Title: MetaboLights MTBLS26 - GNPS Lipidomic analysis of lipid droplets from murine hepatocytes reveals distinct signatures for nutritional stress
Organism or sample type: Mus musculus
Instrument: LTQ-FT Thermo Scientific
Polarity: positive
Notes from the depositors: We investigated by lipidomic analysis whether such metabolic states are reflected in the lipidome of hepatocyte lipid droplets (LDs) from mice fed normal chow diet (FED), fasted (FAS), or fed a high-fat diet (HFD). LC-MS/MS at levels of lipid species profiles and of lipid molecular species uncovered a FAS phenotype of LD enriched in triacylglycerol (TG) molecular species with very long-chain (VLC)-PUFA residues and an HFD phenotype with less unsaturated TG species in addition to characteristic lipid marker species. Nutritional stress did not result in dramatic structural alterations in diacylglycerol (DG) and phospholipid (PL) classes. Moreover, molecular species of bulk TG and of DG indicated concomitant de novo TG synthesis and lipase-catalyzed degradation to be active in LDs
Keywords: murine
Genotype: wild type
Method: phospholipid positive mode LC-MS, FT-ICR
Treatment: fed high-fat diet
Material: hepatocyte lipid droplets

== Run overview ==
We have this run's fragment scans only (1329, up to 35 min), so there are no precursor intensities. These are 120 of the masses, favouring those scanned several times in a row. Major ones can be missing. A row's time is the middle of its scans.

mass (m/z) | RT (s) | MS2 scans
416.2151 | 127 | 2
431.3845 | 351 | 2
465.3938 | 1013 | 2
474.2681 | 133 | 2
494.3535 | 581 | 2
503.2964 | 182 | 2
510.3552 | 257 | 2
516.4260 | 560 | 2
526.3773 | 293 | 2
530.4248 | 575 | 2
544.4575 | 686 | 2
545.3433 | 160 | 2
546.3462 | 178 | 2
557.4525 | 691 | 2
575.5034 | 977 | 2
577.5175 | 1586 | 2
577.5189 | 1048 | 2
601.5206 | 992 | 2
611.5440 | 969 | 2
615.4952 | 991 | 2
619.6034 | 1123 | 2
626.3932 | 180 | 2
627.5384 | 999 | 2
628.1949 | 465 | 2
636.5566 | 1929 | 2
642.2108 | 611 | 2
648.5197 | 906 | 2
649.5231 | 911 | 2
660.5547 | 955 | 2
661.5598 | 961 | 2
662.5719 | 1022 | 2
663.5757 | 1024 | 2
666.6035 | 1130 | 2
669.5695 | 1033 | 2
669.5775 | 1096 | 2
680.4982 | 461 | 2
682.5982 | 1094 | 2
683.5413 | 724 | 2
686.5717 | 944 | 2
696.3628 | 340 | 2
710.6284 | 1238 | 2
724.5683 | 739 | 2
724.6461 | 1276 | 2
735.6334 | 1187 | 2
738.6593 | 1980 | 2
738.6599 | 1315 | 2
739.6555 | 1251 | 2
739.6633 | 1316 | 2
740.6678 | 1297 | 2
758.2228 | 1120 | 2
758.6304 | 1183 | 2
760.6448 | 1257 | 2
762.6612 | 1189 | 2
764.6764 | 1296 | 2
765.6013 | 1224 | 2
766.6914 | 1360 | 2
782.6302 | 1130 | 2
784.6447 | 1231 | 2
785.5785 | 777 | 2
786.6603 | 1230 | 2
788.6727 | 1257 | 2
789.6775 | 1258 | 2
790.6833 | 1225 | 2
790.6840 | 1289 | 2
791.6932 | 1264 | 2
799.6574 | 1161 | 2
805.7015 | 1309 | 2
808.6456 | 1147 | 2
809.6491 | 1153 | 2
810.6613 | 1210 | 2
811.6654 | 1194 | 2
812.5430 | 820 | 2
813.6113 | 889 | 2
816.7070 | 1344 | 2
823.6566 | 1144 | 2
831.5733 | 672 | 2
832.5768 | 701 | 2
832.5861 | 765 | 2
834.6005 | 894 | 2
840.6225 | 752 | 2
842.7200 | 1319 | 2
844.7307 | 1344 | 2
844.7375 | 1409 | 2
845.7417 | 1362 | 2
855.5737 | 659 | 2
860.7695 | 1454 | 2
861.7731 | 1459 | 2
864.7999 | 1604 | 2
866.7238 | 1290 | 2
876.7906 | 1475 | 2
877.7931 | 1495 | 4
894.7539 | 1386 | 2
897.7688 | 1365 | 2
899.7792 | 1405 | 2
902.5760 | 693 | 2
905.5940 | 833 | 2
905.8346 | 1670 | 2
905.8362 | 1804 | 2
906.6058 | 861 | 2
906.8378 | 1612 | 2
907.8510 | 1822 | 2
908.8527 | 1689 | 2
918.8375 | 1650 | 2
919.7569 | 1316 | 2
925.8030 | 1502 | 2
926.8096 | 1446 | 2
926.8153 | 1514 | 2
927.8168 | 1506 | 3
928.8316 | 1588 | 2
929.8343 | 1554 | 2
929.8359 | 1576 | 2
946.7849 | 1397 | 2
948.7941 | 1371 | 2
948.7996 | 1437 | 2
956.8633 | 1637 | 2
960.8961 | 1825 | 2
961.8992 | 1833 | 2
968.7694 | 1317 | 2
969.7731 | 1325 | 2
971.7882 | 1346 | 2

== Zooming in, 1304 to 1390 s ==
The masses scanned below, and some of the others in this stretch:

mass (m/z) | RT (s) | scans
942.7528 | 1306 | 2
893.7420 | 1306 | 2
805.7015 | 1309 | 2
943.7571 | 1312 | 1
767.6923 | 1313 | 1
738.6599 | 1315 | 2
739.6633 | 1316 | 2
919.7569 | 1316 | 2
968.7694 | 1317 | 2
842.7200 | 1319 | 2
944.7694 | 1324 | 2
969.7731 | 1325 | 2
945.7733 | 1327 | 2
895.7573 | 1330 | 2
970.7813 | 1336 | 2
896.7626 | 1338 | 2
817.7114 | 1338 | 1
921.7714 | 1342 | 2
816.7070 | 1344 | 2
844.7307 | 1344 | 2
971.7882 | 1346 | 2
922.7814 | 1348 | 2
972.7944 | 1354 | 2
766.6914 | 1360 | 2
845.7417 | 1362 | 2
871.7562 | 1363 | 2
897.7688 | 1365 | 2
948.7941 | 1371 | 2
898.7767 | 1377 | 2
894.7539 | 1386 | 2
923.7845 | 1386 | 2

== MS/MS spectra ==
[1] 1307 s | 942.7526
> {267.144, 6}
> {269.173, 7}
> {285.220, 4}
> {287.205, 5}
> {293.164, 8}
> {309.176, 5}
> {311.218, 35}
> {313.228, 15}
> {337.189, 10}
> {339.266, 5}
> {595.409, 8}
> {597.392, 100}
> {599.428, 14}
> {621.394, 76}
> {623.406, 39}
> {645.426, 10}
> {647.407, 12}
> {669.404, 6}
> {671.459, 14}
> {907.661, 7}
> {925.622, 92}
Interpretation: Best ion formula, uncertain: C59H101NNaO6+. This ion alone may not settle the call. Much of the strong signal is not assigned to this ion.

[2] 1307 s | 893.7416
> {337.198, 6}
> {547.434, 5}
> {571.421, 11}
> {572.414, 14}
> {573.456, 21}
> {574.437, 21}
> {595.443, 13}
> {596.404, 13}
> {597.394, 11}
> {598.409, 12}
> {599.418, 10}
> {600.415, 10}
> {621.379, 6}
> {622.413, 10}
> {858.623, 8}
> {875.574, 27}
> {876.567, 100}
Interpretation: Best ion formula, uncertain: C57H98NO6+. What was isolated is the M+1 isotope of that ion.

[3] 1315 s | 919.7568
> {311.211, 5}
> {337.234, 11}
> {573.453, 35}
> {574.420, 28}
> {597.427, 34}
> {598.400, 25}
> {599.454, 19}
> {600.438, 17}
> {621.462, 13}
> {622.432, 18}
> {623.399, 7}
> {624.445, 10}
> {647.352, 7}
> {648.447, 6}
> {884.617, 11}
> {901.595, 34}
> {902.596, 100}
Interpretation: Best ion formula, uncertain: C59H100NO6+. What was isolated is the M+1 isotope of that ion.

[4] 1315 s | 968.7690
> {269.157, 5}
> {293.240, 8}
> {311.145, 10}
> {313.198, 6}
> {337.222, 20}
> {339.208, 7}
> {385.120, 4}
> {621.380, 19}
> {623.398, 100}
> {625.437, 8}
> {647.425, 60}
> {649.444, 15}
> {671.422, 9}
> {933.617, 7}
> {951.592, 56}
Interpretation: Best ion formula, uncertain: C63H102NO6+. Much of the strong signal is not assigned to this ion.

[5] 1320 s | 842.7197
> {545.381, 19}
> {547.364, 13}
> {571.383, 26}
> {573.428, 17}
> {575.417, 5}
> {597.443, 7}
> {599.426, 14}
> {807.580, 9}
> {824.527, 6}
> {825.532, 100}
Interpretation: Best ion formula, uncertain: C51H97NNaO6+. This ion alone may not settle the call. Much of the strong signal is not assigned to this ion.

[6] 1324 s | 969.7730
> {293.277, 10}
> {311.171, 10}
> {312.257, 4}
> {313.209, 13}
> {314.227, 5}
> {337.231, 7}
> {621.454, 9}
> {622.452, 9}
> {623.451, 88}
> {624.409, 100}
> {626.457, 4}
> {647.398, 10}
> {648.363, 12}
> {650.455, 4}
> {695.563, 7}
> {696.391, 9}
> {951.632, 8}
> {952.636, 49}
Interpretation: Best ion formula, uncertain: C63H102NO6+. What was isolated is the M+1 isotope of that ion.

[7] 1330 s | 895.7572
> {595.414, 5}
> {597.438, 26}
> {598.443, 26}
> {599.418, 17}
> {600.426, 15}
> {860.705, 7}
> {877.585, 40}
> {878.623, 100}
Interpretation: Best ion formula, uncertain: C57H100NO6+. What was isolated is the M+1 isotope of that ion.

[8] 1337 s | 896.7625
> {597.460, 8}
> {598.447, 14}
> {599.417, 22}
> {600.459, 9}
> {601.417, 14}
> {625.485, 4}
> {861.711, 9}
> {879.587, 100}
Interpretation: Best ion formula, uncertain: C57H102NO6+. A better scan would help confirm this. Much of the strong signal is not assigned to this ion.

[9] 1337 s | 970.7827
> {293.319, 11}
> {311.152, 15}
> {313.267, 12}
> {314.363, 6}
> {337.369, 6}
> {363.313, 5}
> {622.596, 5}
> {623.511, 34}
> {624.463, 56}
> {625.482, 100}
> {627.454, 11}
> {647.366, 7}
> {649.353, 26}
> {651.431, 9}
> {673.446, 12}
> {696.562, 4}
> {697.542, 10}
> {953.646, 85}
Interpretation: Best ion formula, uncertain: C63H104NO6+. Estimated probability 0.74. Class: Glycerolipids.
Peak assignments:
- 293.319: C21H41+
- 622.596: C43H76NO+
- 624.463: C39H62NO5+
- 625.482: C40H65O5+
- 673.446: C43H61O6+
- 696.562: C44H74NO5+
- 697.542: C44H73O6+

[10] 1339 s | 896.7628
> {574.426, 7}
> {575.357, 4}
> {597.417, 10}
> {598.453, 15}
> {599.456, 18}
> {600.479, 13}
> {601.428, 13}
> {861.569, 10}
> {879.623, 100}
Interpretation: Best ion formula, uncertain: C57H102NO6+. A better scan would help confirm this. Much of the strong signal is not assigned to this ion.

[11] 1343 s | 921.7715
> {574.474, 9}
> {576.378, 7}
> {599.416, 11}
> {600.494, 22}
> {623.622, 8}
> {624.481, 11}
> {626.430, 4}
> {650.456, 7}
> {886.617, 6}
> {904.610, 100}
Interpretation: Best ion formula, uncertain: C59H102NO6+. What was isolated is the M+1 isotope of that ion.

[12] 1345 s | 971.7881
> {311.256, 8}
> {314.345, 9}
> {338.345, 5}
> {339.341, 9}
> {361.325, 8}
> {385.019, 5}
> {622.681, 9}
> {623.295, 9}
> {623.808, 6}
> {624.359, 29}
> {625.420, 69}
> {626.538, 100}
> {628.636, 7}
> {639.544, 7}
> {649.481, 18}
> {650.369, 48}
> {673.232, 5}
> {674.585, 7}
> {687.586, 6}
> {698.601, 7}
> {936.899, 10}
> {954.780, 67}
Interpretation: Best ion formula, uncertain: C63H104NO6+. What was isolated is the M+1 isotope of that ion.

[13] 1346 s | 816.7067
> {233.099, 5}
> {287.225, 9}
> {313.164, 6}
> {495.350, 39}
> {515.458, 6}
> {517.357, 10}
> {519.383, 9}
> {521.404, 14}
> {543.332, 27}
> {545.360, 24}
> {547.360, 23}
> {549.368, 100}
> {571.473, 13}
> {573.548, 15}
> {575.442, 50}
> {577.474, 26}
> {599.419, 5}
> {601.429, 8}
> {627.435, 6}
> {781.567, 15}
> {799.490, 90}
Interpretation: Best ion formula, uncertain: C51H94NO6+. Much of the strong signal is not assigned to this ion.

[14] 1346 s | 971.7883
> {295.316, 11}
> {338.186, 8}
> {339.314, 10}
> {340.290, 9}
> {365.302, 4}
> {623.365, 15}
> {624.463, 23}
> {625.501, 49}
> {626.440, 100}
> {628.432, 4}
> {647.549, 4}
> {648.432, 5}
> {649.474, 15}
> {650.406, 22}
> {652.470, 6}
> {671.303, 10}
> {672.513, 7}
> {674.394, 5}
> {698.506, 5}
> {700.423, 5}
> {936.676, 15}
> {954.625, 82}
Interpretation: Best ion formula, uncertain: C63H104NO6+. What was isolated is the M+1 isotope of that ion. Estimated probability 0.66.

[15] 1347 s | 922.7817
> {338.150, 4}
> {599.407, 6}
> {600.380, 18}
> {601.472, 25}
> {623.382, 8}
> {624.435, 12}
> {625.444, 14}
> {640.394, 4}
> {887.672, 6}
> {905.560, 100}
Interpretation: Best ion formula, uncertain: C59H104NO6+. A better scan would help confirm this. Much of the strong signal is not assigned to this ion.

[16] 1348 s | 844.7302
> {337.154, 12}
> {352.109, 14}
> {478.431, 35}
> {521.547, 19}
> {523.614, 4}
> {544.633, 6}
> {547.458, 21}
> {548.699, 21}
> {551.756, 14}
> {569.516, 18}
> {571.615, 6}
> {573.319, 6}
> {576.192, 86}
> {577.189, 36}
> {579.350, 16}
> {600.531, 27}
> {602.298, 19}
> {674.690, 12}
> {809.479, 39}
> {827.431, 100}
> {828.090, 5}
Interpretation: Best ion formula, uncertain: C53H98NO6+. A better scan would help confirm this. Much of the strong signal is not assigned to this ion.

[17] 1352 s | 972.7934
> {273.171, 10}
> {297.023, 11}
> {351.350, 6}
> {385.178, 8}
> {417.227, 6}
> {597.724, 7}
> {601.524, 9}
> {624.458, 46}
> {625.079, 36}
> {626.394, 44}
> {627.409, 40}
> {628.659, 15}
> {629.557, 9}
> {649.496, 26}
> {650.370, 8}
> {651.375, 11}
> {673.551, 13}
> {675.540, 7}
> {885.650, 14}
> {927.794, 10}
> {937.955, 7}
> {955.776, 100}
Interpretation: Best ion formula, uncertain: C63H106NO6+. A better scan would help confirm this.

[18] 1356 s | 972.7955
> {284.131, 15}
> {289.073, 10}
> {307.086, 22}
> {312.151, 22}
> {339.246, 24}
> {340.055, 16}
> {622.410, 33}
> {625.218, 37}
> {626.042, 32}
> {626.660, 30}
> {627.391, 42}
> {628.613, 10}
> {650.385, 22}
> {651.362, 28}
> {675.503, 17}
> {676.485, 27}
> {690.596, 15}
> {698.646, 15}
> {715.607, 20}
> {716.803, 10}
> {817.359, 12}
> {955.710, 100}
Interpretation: Best ion formula, uncertain: C63H106NO6+. A better scan would help confirm this. Much of the strong signal is not assigned to this ion.

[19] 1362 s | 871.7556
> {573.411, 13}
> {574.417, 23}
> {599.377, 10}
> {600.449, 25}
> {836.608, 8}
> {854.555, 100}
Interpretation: Best ion formula, uncertain: C55H100NO6+. What was isolated is the M+1 isotope of that ion.

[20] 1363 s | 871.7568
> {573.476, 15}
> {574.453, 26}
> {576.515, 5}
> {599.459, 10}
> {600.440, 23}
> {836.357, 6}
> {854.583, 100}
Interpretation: Best ion formula, uncertain: C55H100NO6+. What was isolated is the M+1 isotope of that ion.

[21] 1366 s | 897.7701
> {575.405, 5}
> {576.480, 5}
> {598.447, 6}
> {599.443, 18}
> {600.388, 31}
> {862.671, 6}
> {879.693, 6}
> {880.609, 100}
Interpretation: Best ion formula, uncertain: C57H102NO6+. What was isolated is the M+1 isotope of that ion.

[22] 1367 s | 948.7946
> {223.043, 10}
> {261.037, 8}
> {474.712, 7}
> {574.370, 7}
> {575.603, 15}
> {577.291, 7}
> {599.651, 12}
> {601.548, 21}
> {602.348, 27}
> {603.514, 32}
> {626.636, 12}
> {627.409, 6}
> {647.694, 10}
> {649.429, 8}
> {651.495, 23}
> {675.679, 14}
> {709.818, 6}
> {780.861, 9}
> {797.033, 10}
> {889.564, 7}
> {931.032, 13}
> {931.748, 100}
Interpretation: Best ion formula, uncertain: C61H106NO6+. A better scan would help confirm this. Much of the strong signal is not assigned to this ion.

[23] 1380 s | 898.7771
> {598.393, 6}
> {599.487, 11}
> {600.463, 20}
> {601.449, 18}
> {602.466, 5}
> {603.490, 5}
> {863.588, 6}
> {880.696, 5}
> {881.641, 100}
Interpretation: Best ion formula, uncertain: C57H104NO6+. A better scan would help confirm this. Much of the strong signal is not assigned to this ion.

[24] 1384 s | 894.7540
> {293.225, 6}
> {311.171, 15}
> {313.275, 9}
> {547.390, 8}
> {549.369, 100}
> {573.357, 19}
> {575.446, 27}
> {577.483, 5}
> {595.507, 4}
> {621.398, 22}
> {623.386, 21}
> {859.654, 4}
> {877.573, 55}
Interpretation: Best ion formula, uncertain: C57H100NO6+. Much of the strong signal is not assigned to this ion.

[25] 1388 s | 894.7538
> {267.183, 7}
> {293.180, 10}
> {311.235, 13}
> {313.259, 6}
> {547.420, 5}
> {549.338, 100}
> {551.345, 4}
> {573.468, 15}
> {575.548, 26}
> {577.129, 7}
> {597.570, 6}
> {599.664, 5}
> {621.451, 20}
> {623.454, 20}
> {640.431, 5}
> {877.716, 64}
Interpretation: Best ion formula, uncertain: C57H100NO6+. Much of the strong signal is not assigned to this ion.

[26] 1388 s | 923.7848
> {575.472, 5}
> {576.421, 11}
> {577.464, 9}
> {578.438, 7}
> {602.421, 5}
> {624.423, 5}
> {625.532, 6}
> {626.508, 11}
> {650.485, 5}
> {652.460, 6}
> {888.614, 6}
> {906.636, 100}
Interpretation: Best ion formula, uncertain: C59H104NO6+. What was isolated is the M+1 isotope of that ion.

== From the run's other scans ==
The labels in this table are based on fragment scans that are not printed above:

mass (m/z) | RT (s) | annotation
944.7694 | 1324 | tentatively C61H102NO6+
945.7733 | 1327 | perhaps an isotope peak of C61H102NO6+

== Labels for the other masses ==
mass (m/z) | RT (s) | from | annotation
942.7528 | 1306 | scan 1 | tentatively C59H101NNaO6+ (the spectrum may be mixed)
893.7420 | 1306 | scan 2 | perhaps an isotope peak of C57H98NO6+
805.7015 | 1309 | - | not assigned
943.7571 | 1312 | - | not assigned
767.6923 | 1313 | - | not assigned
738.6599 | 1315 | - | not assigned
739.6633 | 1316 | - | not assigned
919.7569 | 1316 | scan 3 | perhaps an isotope peak of C59H100NO6+
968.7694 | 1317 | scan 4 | tentatively C63H102NO6+ (the spectrum may be mixed)
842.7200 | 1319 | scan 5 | tentatively C51H97NNaO6+ (the spectrum may be mixed)
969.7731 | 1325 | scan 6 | perhaps an isotope peak of C63H102NO6+
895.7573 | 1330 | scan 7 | perhaps an isotope peak of C57H100NO6+
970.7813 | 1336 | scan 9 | tentatively C63H104NO6+
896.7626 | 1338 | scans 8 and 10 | tentatively C57H102NO6+ (the spectrum may be mixed)
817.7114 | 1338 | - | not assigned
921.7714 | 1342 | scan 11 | perhaps an isotope peak of C59H102NO6+
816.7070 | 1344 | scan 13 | tentatively C51H94NO6+ (the spectrum may be mixed)
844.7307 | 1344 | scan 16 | tentatively C53H98NO6+ (the spectrum may be mixed)
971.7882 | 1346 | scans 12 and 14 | perhaps an isotope peak of C63H104NO6+
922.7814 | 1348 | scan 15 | tentatively C59H104NO6+ (the spectrum may be mixed)
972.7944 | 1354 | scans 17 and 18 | tentatively C63H106NO6+
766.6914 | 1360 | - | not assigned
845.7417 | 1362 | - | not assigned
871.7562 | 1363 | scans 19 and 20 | perhaps an isotope peak of C55H100NO6+
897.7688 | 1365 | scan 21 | perhaps an isotope peak of C57H102NO6+
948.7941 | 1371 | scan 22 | tentatively C61H106NO6+ (the spectrum may be mixed)
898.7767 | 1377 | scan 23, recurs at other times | tentatively C57H104NO6+ (the spectrum may be mixed) (perhaps background, or a peak's tail)
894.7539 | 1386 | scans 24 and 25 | tentatively C57H100NO6+ (the spectrum may be mixed)
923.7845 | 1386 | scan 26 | perhaps an isotope peak of C59H104NO6+